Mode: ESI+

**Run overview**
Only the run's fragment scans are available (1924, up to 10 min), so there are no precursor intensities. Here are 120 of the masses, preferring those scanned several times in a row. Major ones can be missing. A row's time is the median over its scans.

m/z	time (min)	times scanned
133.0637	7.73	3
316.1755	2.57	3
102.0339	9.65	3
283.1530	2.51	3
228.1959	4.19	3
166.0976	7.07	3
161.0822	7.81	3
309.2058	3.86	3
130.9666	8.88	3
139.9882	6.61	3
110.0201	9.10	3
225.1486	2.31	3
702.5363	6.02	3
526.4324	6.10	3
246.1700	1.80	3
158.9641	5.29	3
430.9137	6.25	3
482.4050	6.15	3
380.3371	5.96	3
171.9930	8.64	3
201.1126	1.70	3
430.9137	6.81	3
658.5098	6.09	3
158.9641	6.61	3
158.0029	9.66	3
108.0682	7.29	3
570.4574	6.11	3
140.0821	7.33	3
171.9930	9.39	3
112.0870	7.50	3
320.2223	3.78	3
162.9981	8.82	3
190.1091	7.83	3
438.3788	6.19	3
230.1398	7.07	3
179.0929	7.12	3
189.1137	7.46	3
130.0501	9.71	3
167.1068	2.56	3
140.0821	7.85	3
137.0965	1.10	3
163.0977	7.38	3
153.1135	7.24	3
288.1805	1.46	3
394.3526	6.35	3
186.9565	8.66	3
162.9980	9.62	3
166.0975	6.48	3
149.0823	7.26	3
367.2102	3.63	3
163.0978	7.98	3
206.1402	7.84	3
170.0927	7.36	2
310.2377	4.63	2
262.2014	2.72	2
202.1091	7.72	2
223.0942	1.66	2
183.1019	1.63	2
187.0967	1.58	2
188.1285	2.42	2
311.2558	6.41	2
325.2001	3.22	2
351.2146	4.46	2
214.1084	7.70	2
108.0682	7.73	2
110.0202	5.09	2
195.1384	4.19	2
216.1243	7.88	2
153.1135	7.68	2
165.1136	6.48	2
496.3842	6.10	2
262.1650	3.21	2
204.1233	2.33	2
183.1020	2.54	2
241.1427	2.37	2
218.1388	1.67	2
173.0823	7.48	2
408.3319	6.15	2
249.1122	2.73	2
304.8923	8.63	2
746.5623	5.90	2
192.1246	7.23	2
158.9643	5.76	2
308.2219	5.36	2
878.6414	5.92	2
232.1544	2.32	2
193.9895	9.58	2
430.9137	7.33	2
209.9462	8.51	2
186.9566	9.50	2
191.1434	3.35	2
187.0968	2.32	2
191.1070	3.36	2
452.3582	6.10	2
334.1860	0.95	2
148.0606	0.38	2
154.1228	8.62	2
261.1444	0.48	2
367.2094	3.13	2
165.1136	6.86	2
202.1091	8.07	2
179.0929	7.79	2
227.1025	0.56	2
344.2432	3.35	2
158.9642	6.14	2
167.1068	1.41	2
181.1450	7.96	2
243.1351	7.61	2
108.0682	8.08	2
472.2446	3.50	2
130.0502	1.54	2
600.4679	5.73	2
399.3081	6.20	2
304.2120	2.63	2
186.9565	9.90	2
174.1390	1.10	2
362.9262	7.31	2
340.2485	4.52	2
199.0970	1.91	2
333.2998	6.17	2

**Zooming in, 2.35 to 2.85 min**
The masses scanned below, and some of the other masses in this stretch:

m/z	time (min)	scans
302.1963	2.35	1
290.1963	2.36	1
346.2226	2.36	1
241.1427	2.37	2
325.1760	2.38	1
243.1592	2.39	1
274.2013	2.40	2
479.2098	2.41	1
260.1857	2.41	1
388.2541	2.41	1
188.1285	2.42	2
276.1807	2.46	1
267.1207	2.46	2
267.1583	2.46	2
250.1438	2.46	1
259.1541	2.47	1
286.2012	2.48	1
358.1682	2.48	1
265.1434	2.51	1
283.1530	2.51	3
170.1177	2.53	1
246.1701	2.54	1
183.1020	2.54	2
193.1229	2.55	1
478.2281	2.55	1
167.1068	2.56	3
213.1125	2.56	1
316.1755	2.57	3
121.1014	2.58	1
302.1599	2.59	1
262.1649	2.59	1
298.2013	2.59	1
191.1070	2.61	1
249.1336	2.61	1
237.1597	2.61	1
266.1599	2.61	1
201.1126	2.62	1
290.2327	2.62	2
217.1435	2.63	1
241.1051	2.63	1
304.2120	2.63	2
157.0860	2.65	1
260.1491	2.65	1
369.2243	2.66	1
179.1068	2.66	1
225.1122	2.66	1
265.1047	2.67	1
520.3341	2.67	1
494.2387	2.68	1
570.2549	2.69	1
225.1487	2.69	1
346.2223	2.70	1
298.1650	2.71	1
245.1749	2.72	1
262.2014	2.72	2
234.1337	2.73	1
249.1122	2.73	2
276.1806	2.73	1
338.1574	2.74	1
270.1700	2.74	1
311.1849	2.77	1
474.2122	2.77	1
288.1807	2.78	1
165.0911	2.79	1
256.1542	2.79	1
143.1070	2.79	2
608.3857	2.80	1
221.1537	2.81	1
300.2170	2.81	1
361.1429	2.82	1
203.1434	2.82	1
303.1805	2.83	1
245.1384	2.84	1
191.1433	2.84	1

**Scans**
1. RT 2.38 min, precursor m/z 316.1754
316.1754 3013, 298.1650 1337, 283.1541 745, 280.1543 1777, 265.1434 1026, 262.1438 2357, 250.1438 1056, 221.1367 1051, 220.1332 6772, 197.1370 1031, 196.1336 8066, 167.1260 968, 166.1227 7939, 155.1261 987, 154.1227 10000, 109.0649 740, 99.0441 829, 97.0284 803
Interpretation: Likely formula C15H25NO6 ([M+H]+, ion C15H26NO6+).
Annotated peaks: 97.0284 C5H5O2+ | 99.0441 C5H7O2+ | 109.0649 C7H9O+ | 154.1227 C9H16NO+ | 166.1227 C10H16NO+ | 196.1336 C11H18NO2+ | 220.1332 C13H18NO2+ | 250.1438 C14H20NO3+ | 262.1438 C15H20NO3+ loss of 3 H2O | 280.1543 C15H22NO4+ loss of 2 H2O | 298.1650 C15H24NO5+ loss of H2O | 316.1754 precursor

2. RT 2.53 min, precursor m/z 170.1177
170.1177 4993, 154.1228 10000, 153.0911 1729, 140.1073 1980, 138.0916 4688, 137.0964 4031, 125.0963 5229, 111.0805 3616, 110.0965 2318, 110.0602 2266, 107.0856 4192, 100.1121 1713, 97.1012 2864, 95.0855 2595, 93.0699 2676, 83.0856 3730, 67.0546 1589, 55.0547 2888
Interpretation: Ion formula C9H16NO2+; adduct and structure open.
Annotated peaks: 55.0547 C4H7+ | 67.0546 C5H7+ | 83.0856 C6H11+ loss of C3H5NO2 | 93.0699 C7H9+ loss of C2H7NO2 | 95.0855 C7H11+ loss of C2H5NO2 | 97.1012 C7H13+ loss of C2H3NO2 | 100.1121 C6H14N+ loss of C3H2O2 | 107.0856 C8H11+ loss of CH5NO2 | 110.0602 C6H8NO+ loss of C3H8O | 110.0965 C7H12N+ loss of C2H4O2 | 111.0805 C7H11O+ loss of C2H5NO | 125.0963 C8H13O+ loss of CH3NO | 138.0916 C8H12NO+ loss of CH4O | 140.1073 C8H14NO+ loss of CH2O | 153.0911 C9H13O2+ loss of NH3 | 170.1177 precursor

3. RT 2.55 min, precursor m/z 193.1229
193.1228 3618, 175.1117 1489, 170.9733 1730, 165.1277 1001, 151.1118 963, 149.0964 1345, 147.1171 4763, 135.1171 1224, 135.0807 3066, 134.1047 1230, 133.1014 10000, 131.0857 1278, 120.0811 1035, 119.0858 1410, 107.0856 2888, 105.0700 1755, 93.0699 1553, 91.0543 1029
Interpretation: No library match. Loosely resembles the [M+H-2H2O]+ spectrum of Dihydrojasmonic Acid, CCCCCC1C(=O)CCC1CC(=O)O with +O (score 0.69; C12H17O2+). Formula candidates: C12H17O2+, score 0.80. Under C12H17O2+: fragment formulas: 175.1117 C12H15O+, 165.1277 C11H17O+, 151.1118 C10H15O+, 149.0964 C10H13O+, 147.1171 C11H15+, 135.1171 C10H15+, 135.0807 C9H11O+, 133.1014 C10H13+, 131.0857 C10H11+, 119.0858 C9H11+, 107.0856 C8H11+, 105.0700 C8H9+, 93.0699 C7H9+, 91.0543 C7H7+. Precursor loses H2O to 175.1117, CO to 165.1277, CH2O2 to 147.1171, C2H4O2 to 133.1014.

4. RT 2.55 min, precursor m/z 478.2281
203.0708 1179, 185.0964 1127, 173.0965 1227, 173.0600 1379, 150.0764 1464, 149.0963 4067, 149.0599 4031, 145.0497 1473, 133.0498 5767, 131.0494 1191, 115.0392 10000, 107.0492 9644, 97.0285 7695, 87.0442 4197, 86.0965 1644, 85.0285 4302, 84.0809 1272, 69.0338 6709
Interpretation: Ion formula C21H36NO11+; adduct and structure open. Class: Fatty Acyls.
Annotated peaks: 69.0338 C4H5O+ | 85.0285 C4H5O2+ | 87.0442 C4H7O2+ | 97.0285 C5H5O2+ | 107.0492 C7H7O+ | 115.0392 C5H7O3+ | 131.0494 C9H7O+ | 133.0498 C5H9O4+ | 145.0497 C6H9O4+ | 149.0599 C9H9O2+ | 149.0963 C10H13O+ | 150.0764 C5H12NO4+ | 173.0600 C11H9O2+ | 173.0965 C12H13O+ | 185.0964 C13H13O+ | 203.0708 C12H11O3+

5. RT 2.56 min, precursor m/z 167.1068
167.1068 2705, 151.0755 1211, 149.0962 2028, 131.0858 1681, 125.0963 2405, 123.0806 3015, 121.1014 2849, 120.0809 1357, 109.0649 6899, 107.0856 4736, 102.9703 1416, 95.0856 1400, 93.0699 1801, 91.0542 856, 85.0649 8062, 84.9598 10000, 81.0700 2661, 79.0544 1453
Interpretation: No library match. Formula: undetermined. Precursor loses H2O to 149.0962, C2H2O to 125.0963, CH2O2 to 121.1014, C2H4O2 to 107.0856. Fragments with one fitting formula: 149.0962 C10H13O+, 125.0963 C8H13O+, 123.0806 C8H11O+, 121.1014 C9H13+, 120.0809 C8H10N+, 109.0649 C7H9O+, 107.0856 C8H11+, 95.0856 C7H11+, 93.0699 C7H9+, 91.0542 C7H7+, 85.0649 C5H9O+, 81.0700 C6H9+, 79.0544 C6H7+.

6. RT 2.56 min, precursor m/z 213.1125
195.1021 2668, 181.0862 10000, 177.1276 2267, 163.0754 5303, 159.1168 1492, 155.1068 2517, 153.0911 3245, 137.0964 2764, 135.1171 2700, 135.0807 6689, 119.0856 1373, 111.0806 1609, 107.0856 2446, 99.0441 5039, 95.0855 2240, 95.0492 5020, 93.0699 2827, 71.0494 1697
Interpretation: Ion formula C11H17O4+; adduct and structure open.
Annotated peaks: 71.0494 C4H7O+ | 93.0699 C7H9+ | 95.0492 C6H7O+ | 95.0855 C7H11+ | 99.0441 C5H7O2+ | 107.0856 C8H11+ | 111.0806 C7H11O+ | 119.0856 C9H11+ loss of C2H6O4 | 135.0807 C9H11O+ loss of C2H6O3 | 135.1171 C10H15+ loss of CH2O4 | 137.0964 C9H13O+ loss of C2H4O3 | 153.0911 C9H13O2+ loss of C2H4O2 | 155.1068 C9H15O2+ loss of C2H2O2 | 163.0754 C10H11O2+ | 181.0862 C10H13O3+ loss of CH4O | 195.1021 C11H15O3+ loss of H2O

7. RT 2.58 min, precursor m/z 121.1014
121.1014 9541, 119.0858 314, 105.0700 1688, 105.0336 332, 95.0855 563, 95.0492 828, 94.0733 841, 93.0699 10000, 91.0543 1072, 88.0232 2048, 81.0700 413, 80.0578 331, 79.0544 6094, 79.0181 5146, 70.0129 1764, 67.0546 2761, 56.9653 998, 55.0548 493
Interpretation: Ion formula C9H13+; adduct and structure open.
Annotated peaks: 55.0548 C4H7+ loss of C5H6 | 67.0546 C5H7+ loss of C4H6 | 79.0544 C6H7+ loss of C3H6 | 81.0700 C6H9+ loss of C3H4 | 91.0543 C7H7+ loss of C2H6 | 93.0699 C7H9+ loss of C2H4 | 95.0855 C7H11+ loss of C2H2 | 105.0700 C8H9+ loss of CH4 | 121.1014 precursor
Possible structures for C9H14O [M+H-H2O]+ (probability): cyclonona-2,6-dien-1-ol, OC1C=CCCC=CCC1, p=0.06 | 2-methylocta-3,5,7-trien-2-ol, C=CC=CC=CC(C)(C)O, p=0.05 | not listed, p=0.89

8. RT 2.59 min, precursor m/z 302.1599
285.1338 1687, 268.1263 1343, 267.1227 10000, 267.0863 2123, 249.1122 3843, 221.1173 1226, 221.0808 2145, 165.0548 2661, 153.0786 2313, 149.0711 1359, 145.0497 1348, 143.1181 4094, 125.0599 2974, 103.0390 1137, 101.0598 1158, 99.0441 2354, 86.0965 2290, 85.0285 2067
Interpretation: Ion formula C14H24NO6+; adduct and structure open.
Annotated peaks: 85.0285 C4H5O2+ | 99.0441 C5H7O2+ | 101.0598 C5H9O2+ | 103.0390 C4H7O3+ | 125.0599 C7H9O2+ | 145.0497 C6H9O4+ | 153.0786 C8H11NO2+• | 165.0548 C9H9O3+ | 221.0808 C12H13O4+ | 221.1173 C13H17O3+ | 249.1122 C14H17O4+ loss of 2 H2O + NH3 | 267.1227 C14H19O5+ loss of H2O + NH3 | 285.1338 C14H21O6+ loss of NH3

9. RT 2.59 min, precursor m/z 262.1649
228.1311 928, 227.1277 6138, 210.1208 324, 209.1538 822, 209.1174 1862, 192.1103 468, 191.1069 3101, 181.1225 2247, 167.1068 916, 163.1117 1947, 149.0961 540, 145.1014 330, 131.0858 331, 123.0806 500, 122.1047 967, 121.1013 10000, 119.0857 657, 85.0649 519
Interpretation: Likely formula C12H20O5 ([M+NH4]+, ion C12H24NO5+).
Annotated peaks: 85.0649 C5H9O+ | 119.0857 C9H11+ | 121.1013 C9H13+ | 123.0806 C8H11O+ | 149.0961 C10H13O+ | 163.1117 C11H15O+ | 167.1068 C10H15O2+ | 181.1225 C11H17O2+ | 191.1069 C12H15O2+ | 209.1174 C12H17O3+ loss of 2 H2O + NH3 | 227.1277 C12H19O4+ loss of H2O + NH3

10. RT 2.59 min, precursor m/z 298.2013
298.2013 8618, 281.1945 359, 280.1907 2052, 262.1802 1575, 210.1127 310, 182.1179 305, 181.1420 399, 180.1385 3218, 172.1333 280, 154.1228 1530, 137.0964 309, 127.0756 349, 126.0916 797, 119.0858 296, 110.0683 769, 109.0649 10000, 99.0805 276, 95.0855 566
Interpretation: Ion formula C16H28NO4+; adduct and structure open.
Annotated peaks: 95.0855 C7H11+ | 109.0649 C7H9O+ | 126.0916 C7H12NO+ | 154.1228 C9H16NO+ | 180.1385 C11H18NO+ | 262.1802 C16H24NO2+ loss of 2 H2O | 280.1907 C16H26NO3+ loss of H2O | 298.2013 precursor

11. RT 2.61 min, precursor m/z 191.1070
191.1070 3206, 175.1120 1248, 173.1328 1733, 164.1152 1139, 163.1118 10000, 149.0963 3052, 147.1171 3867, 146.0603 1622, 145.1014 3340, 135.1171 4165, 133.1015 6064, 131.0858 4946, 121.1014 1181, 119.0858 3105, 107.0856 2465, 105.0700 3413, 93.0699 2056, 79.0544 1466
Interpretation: Ion formula C12H15O2+; adduct and structure open.
Annotated peaks: 79.0544 C6H7+ | 93.0699 C7H9+ loss of C5H6O2 | 105.0700 C8H9+ loss of C4H6O2 | 107.0856 C8H11+ loss of C4H4O2 | 119.0858 C9H11+ loss of C3H4O2 | 121.1014 C9H13+ loss of C3H2O2 | 131.0858 C10H11+ loss of C2H4O2 | 133.1015 C10H13+ loss of C2H2O2 | 135.1171 C10H15+ loss of C2O2 | 145.1014 C11H13+ loss of CH2O2 | 147.1171 C11H15+ loss of CO2 | 149.0963 C10H13O+ loss of C2H2O | 163.1118 C11H15O+ loss of CO | 191.1070 precursor

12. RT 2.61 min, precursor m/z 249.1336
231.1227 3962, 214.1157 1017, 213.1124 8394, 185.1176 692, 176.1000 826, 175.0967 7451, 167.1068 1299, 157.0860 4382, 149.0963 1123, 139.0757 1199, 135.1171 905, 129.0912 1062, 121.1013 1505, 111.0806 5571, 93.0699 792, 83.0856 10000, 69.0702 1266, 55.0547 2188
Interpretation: A weak lead: MG 8:1;O2, C11H20O6, [M+H]+.
Annotated peaks: 55.0547 C4H7+ | 69.0702 C5H9+ | 83.0856 C6H11+ | 93.0699 C7H9+ | 111.0806 C7H11O+ | 121.1013 C9H13+ | 129.0912 C7H13O2+ | 135.1171 C10H15+ | 139.0757 C8H11O2+ | 149.0963 C10H13O+ | 157.0860 C8H13O3+ loss of C3H8O3 | 167.1068 C10H15O2+ | 175.0967 C8H15O4+ loss of C3H6O2 | 185.1176 C10H17O3+ loss of CH2O2 + H2O | 213.1124 C11H17O4+ loss of 2 H2O | 231.1227 C11H19O5+ loss of H2O

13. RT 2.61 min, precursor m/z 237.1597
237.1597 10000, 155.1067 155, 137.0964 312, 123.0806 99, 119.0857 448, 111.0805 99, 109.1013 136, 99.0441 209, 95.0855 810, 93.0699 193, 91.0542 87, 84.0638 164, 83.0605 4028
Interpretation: Likely formula C13H20N2O2 ([M+H]+, ion C13H21N2O2+).
Annotated peaks: 83.0605 C4H7N2+ | 93.0699 C7H9+ | 95.0855 C7H11+ | 99.0441 C5H7O2+ | 119.0857 C9H11+ | 137.0964 C9H13O+ | 237.1597 precursor

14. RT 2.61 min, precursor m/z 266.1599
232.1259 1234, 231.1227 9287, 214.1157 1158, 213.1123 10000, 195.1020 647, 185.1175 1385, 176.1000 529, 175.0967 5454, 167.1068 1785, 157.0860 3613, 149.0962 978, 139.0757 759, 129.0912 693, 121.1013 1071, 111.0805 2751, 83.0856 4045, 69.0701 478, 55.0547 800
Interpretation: Comes out with scan 12, and the two masses fit one molecule, C11H20O6, as [M+H]+ there and [M+NH4]+ here. A weak lead: MG 8:1;O2, C11H20O6, [M+NH4]+.
Annotated peaks: 55.0547 C4H7+ | 69.0701 C5H9+ | 83.0856 C6H11+ | 111.0805 C7H11O+ | 121.1013 C9H13+ | 129.0912 C7H13O2+ | 139.0757 C8H11O2+ | 149.0962 C10H13O+ | 157.0860 C8H13O3+ | 167.1068 C10H15O2+ | 175.0967 C8H15O4+ loss of C3H9NO2 | 185.1175 C10H17O3+ | 195.1020 C11H15O3+ | 213.1123 C11H17O4+ loss of 2 H2O + NH3 | 231.1227 C11H19O5+ loss of H2O + NH3

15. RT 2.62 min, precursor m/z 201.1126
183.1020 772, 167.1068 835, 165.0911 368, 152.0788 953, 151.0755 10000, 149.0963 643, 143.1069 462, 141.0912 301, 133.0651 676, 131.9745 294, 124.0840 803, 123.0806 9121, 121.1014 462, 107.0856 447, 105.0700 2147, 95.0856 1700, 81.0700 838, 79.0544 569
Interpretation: Ion formula C10H17O4+; adduct and structure open.
Annotated peaks: 79.0544 C6H7+ | 81.0700 C6H9+ | 95.0856 C7H11+ | 105.0700 C8H9+ | 107.0856 C8H11+ loss of C2H6O4 | 121.1014 C9H13+ loss of CH4O4 | 123.0806 C8H11O+ loss of C2H6O3 | 133.0651 C9H9O+ | 143.1069 C8H15O2+ loss of C2H2O2 | 151.0755 C9H11O2+ | 183.1020 C10H15O3+ loss of H2O

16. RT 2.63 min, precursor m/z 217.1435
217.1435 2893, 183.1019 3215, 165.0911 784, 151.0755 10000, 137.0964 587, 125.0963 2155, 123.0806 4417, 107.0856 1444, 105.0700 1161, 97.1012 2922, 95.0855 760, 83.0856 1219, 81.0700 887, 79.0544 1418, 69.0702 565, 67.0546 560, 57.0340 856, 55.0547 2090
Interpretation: A weak lead: MG 8:1, C11H20O4, [M+H]+.
Annotated peaks: 55.0547 C4H7+ | 57.0340 C3H5O+ | 67.0546 C5H7+ | 69.0702 C5H9+ | 79.0544 C6H7+ | 81.0700 C6H9+ | 83.0856 C6H11+ | 95.0855 C7H11+ | 97.1012 C7H13+ | 105.0700 C8H9+ | 107.0856 C8H11+ | 123.0806 C8H11O+ | 125.0963 C8H13O+ loss of C3H8O3 | 137.0964 C9H13O+ | 151.0755 C9H11O2+ | 165.0911 C10H13O2+ | 183.1019 C10H15O3+ | 217.1435 precursor

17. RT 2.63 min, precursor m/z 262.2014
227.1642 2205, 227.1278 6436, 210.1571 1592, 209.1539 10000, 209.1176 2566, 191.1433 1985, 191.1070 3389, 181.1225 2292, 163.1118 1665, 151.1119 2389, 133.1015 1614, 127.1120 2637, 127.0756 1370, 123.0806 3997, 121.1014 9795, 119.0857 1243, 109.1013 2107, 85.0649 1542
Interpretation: Likely formula C13H24O4 ([M+NH4]+, ion C13H28NO4+).
Annotated peaks: 85.0649 C5H9O+ | 109.1013 C8H13+ | 119.0857 C9H11+ | 121.1014 C9H13+ | 123.0806 C8H11O+ | 127.0756 C7H11O2+ | 127.1120 C8H15O+ | 133.1015 C10H13+ | 151.1119 C10H15O+ | 163.1118 C11H15O+ | 181.1225 C11H17O2+ | 191.1433 C13H19O+ | 209.1539 C13H21O2+ loss of 2 H2O + NH3 | 227.1642 C13H23O3+ loss of H2O + NH3

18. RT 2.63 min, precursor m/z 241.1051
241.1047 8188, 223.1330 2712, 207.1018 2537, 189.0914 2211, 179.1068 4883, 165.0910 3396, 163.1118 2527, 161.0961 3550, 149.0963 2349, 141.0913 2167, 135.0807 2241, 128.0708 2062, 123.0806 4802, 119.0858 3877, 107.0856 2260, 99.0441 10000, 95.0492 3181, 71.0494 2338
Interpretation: Likely formula C10H18O5 ([M+Na]+, ion C10H18NaO5+). Another ion of the same compound would help confirm this.
Annotated peaks: 71.0494 C4H7O+ | 95.0492 C6H7O+ | 99.0441 C5H7O2+ | 107.0856 C8H11+ | 119.0858 C9H11+ | 123.0806 C8H11O+ | 135.0807 C9H11O+ | 141.0913 C8H13O2+ | 149.0963 C10H13O+ | 165.0910 C10H13O2+ | 241.1047 precursor

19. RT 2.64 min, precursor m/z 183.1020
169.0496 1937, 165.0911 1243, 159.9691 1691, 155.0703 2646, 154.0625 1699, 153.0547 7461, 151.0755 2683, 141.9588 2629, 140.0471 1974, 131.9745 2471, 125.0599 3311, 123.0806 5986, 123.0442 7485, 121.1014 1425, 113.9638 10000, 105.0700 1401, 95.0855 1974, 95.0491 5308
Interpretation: Ion formula C10H15O3+; adduct and structure open. Possibly formed in the source.
Annotated peaks: 95.0491 C6H7O+ loss of C4H8O2 | 95.0855 C7H11+ loss of C3H4O3 | 105.0700 C8H9+ loss of C2H6O3 | 121.1014 C9H13+ loss of CH2O3 | 123.0442 C7H7O2+ loss of C3H8O | 123.0806 C8H11O+ loss of C2H4O2 | 125.0599 C7H9O2+ loss of C3H6O | 140.0471 C7H8O3+• | 151.0755 C9H11O2+ loss of CH4O | 153.0547 C8H9O3+ loss of C2H6 | 154.0625 C8H10O3+• | 155.0703 C8H11O3+ loss of C2H4 | 165.0911 C10H13O2+ loss of H2O

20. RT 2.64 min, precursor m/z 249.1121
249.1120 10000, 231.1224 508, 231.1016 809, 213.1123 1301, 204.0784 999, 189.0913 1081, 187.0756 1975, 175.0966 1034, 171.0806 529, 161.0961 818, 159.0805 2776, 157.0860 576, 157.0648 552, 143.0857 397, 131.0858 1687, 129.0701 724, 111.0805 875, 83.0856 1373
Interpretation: Ion formula C14H17O4+; adduct and structure open. Possibly formed in the source.
Annotated peaks: 83.0856 C6H11+ | 111.0805 C7H11O+ | 129.0701 C10H9+ | 131.0858 C10H11+ | 143.0857 C11H11+ | 157.0648 C11H9O+ loss of C3H8O3 | 157.0860 C8H13O3+ loss of C6H4O | 159.0805 C11H11O+ loss of C3H6O3 | 161.0961 C11H13O+ loss of C3H4O3 | 171.0806 C12H11O+ loss of C2H6O3 | 187.0756 C12H11O2+ loss of C2H6O2 | 189.0913 C12H13O2+ loss of C2H4O2 | 204.0784 C12H12O3+• | 231.1016 C14H15O3+ loss of H2O | 249.1120 precursor

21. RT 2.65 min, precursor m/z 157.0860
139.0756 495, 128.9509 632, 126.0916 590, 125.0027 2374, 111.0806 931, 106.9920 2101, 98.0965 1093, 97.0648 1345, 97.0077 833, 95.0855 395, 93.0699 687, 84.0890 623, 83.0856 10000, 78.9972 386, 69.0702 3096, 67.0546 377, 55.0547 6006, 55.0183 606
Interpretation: Ion formula C8H13O3+; adduct and structure open.
Annotated peaks: 55.0183 C3H3O+ | 55.0547 C4H7+ | 69.0702 C5H9+ loss of C3H4O3 | 83.0856 C6H11+ loss of C2H2O3 | 93.0699 C7H9+ loss of CH2O2 + H2O | 97.0648 C6H9O+ loss of C2H4O2 | 111.0806 C7H11O+ loss of CH2O2 | 139.0756 C8H11O2+ loss of H2O

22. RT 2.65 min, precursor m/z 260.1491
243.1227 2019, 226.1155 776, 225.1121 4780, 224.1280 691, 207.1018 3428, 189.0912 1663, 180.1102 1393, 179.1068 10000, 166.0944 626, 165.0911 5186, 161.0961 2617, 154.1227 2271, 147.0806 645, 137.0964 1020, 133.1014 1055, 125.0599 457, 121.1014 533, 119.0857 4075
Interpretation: Ion formula C12H22NO5+; adduct and structure open.
Annotated peaks: 119.0857 C9H11+ | 121.1014 C9H13+ | 125.0599 C7H9O2+ | 133.1014 C10H13+ | 137.0964 C9H13O+ | 147.0806 C10H11O+ | 154.1227 C9H16NO+ | 161.0961 C11H13O+ | 165.0911 C10H13O2+ | 179.1068 C11H15O2+ | 189.0912 C12H13O2+ | 207.1018 C12H15O3+ loss of 2 H2O + NH3 | 224.1280 C12H18NO3+ loss of 2 H2O | 225.1121 C12H17O4+ loss of H2O + NH3 | 243.1227 C12H19O5+ loss of NH3

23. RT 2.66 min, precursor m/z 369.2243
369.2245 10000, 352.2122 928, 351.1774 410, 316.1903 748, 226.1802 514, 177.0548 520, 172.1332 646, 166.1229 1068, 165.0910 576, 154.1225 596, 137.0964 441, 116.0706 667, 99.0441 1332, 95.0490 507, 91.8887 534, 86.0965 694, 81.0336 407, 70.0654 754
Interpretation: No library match. Formula: undetermined. Fragments with one fitting formula: 172.1332 C9H18NO2+, 166.1229 C10H16NO+, 154.1225 C9H16NO+, 137.0964 C9H13O+, 116.0706 C5H10NO2+, 99.0441 C5H7O2+, 95.0490 C6H7O+, 86.0965 C5H12N+, 81.0336 C5H5O+, 70.0654 C4H8N+. Often a marker: 86.0965 (leucine or isoleucine immonium), 70.0654 (proline immonium); isomers are possible.

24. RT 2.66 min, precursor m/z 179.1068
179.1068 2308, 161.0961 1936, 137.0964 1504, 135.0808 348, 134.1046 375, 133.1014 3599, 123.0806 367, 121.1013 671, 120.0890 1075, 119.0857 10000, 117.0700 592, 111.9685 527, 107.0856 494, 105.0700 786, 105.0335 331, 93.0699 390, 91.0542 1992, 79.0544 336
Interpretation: Ion formula C11H15O2+; adduct and structure open.
Annotated peaks: 91.0542 C7H7+ loss of C4H8O2 | 105.0700 C8H9+ loss of C3H6O2 | 107.0856 C8H11+ loss of C3H4O2 | 117.0700 C9H9+ loss of C2H6O2 | 119.0857 C9H11+ loss of C2H4O2 | 121.1013 C9H13+ loss of C2H2O2 | 133.1014 C10H13+ loss of CH2O2 | 137.0964 C9H13O+ loss of C2H2O | 161.0961 C11H13O+ loss of H2O | 179.1068 precursor

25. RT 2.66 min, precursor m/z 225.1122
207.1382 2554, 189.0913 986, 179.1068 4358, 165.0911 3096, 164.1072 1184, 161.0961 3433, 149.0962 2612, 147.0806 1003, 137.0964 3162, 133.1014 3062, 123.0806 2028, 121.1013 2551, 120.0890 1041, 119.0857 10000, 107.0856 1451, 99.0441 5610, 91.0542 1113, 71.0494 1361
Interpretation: Ion formula C12H17O4+; adduct and structure open.
Annotated peaks: 71.0494 C4H7O+ | 91.0542 C7H7+ | 99.0441 C5H7O2+ | 107.0856 C8H11+ | 119.0857 C9H11+ | 121.1013 C9H13+ | 123.0806 C8H11O+ | 133.1014 C10H13+ loss of C2H4O4 | 137.0964 C9H13O+ loss of C3H4O3 | 147.0806 C10H11O+ loss of C2H6O3 | 149.0962 C10H13O+ loss of C2H4O3 | 161.0961 C11H13O+ loss of CH2O2 + H2O | 165.0911 C10H13O2+ loss of C2H4O2 | 179.1068 C11H15O2+ loss of CH2O2 | 189.0913 C12H13O2+ loss of 2 H2O

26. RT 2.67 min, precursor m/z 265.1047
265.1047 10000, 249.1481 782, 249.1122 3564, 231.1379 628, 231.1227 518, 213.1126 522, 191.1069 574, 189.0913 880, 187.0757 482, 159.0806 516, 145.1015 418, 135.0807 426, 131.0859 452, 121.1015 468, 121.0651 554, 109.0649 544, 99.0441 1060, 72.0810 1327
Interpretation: Ion formula C12H18NaO5+; adduct and structure open. Another ion of the same compound would help confirm this.
Annotated peaks: 99.0441 C5H7O2+ | 109.0649 C7H9O+ | 121.0651 C8H9O+ | 121.1015 C9H13+ | 131.0859 C10H11+ | 135.0807 C9H11O+ | 145.1015 C11H13+ | 159.0806 C11H11O+ | 187.0757 C12H11O2+ | 189.0913 C12H13O2+ | 191.1069 C12H15O2+ | 213.1126 C11H17O4+ loss of CHNaO | 265.1047 precursor

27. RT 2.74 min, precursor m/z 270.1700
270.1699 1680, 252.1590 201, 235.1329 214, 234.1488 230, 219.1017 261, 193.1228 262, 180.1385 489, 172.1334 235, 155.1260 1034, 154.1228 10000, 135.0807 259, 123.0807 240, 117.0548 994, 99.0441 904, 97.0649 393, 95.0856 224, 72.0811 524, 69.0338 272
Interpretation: Ion formula C14H24NO4+; adduct and structure open.
Annotated peaks: 72.0811 C4H10N+ | 99.0441 C5H7O2+ | 117.0548 C5H9O3+ | 154.1228 C9H16NO+ | 180.1385 C11H18NO+ loss of C3H6O3 | 270.1699 precursor

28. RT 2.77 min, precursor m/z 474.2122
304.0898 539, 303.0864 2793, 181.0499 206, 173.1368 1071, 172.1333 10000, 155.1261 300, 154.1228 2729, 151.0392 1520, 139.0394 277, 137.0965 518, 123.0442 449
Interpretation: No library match. Formula candidates: C25H32NO8+, score 0.85. Under C25H32NO8+: assigned product ions: 303.0864 C16H15O6+, 172.1333 C9H18NO2+, 154.1228 C9H16NO+, 151.0392 C8H7O3+, 137.0965 C9H13O+, 123.0442 C7H7O2+.

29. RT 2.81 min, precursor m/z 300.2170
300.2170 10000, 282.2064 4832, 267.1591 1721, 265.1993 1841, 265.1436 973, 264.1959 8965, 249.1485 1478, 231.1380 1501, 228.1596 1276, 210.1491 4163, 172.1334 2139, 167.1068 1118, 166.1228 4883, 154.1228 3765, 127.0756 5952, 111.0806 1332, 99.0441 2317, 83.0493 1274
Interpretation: Likely formula C16H29NO4 ([M+H]+, ion C16H30NO4+).
Annotated peaks: 83.0493 C5H7O+ | 99.0441 C5H7O2+ | 111.0806 C7H11O+ | 127.0756 C7H11O2+ | 154.1228 C9H16NO+ | 166.1228 C10H16NO+ | 167.1068 C10H15O2+ | 172.1334 C9H18NO2+ | 210.1491 C12H20NO2+ loss of C4H10O2 | 228.1596 C12H22NO3+ loss of C4H8O | 264.1959 C16H26NO2+ loss of 2 H2O | 282.2064 C16H28NO3+ loss of H2O | 300.2170 precursor

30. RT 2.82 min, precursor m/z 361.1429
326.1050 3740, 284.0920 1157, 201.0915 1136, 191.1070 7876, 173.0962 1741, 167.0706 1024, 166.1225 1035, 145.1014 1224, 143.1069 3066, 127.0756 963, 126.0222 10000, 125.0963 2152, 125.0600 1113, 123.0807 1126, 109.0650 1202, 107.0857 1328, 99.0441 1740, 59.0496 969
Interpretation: Likely formula C15H24N2O6S ([M+H]+, ion C15H25N2O6S+).
Annotated peaks: 59.0496 C3H7O+ | 99.0441 C5H7O2+ | 107.0857 C8H11+ | 109.0650 C7H9O+ | 123.0807 C8H11O+ | 125.0600 C7H9O2+ | 125.0963 C8H13O+ | 126.0222 C2H8NO3S+ | 127.0756 C7H11O2+ | 143.1069 C8H15O2+ | 145.1014 C11H13+ | 166.1225 C10H16NO+ | 167.0706 C9H11O3+ | 173.0962 C12H13O+ | 191.1070 C12H15O2+ | 201.0915 C13H13O2+ | 326.1050 C15H20NO5S+ loss of H2O + NH3

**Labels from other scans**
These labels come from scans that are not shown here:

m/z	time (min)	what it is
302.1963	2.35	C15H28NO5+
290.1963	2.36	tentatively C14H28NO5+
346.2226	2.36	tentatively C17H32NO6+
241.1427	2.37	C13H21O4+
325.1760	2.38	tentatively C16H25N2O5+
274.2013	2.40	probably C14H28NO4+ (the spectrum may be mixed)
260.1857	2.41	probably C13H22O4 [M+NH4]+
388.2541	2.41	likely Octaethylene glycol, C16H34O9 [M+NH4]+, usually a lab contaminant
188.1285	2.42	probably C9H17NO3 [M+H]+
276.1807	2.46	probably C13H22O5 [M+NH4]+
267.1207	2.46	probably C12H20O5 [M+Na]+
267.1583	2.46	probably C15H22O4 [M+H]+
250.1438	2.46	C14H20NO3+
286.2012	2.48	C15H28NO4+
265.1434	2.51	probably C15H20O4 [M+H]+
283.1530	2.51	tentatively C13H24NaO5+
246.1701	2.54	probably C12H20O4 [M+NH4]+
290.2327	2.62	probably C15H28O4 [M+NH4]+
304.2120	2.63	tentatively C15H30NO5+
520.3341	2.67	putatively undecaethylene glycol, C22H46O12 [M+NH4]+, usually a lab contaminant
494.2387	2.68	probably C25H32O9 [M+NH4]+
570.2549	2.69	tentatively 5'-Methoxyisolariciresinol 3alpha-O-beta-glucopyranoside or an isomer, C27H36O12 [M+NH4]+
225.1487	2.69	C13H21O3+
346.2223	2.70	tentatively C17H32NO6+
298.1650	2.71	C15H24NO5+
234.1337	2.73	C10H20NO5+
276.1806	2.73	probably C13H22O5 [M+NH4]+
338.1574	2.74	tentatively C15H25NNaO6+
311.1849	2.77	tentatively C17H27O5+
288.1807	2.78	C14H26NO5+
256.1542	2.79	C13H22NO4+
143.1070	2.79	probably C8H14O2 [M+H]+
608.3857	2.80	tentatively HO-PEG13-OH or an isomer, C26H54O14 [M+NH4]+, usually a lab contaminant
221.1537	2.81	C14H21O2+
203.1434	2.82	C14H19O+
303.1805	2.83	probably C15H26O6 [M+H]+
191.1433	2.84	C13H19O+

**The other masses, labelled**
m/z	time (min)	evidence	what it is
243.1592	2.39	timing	probably [M+H]+ of the molecule that gives 260.1857 (C13H22O4)
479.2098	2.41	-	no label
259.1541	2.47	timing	probably [M+H]+ of the molecule that gives 276.1807 (C13H22O5)
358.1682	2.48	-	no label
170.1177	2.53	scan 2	C9H16NO2+
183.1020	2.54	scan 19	C10H15O3+
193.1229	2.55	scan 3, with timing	probably [M+H-2H2O]+ of the molecule that gives 246.1701 (C12H20O4)
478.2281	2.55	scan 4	C21H36NO11+
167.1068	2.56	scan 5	no label
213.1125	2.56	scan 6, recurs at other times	C11H17O4+ (perhaps background, or a peak's tail)
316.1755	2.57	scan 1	probably C15H25NO6 [M+H]+
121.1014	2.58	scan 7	C9H13+
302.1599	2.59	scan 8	C14H24NO6+
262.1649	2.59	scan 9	probably C12H20O5 [M+NH4]+
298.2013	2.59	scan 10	C16H28NO4+
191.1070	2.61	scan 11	C12H15O2+
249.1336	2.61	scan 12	tentatively MG 8:1;O2, C11H20O6 [M+H]+
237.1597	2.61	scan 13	probably C13H20N2O2 [M+H]+
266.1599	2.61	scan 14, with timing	probably [M+NH4]+ of the molecule that gives 249.1336 (tentatively MG 8:1;O2)
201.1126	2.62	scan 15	C10H17O4+
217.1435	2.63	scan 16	tentatively MG 8:1, C11H20O4 [M+H]+
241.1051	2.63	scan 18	probably C10H18O5 [M+Na]+
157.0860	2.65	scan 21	C8H13O3+
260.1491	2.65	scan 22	C12H22NO5+
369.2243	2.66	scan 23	no label
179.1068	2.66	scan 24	C11H15O2+
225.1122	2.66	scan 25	C12H17O4+
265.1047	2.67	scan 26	probably C12H18NaO5+
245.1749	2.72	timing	probably [M+H]+ of the molecule that gives 262.2014 (C13H24O4)
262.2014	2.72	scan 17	probably C13H24O4 [M+NH4]+
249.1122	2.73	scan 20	C14H17O4+
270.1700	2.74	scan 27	C14H24NO4+
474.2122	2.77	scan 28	no label
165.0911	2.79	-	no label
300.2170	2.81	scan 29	probably C16H29NO4 [M+H]+
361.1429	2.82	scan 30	probably C15H24N2O6S [M+H]+
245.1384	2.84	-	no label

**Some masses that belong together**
- At 2.41 min, 2 masses probably come from one molecule, C13H22O4: 260.1857 [M+NH4]+ and 243.1592 [M+H]+.
- At 2.46 min, 2 masses probably come from one molecule, C13H22O5: 276.1807 [M+NH4]+ and 259.1541 [M+H]+.
- At 2.54 min, 2 masses probably come from one molecule, C12H20O4: 246.1701 [M+NH4]+ and 193.1229 [M+H-2H2O]+.
- At 2.61 min, 2 masses probably come from one molecule, tentatively MG 8:1;O2 (C11H20O6): 249.1336 [M+H]+ and 266.1599 [M+NH4]+.
- At 2.72 min, 2 masses probably come from one molecule, C13H24O4: 262.2014 [M+NH4]+ and 245.1749 [M+H]+.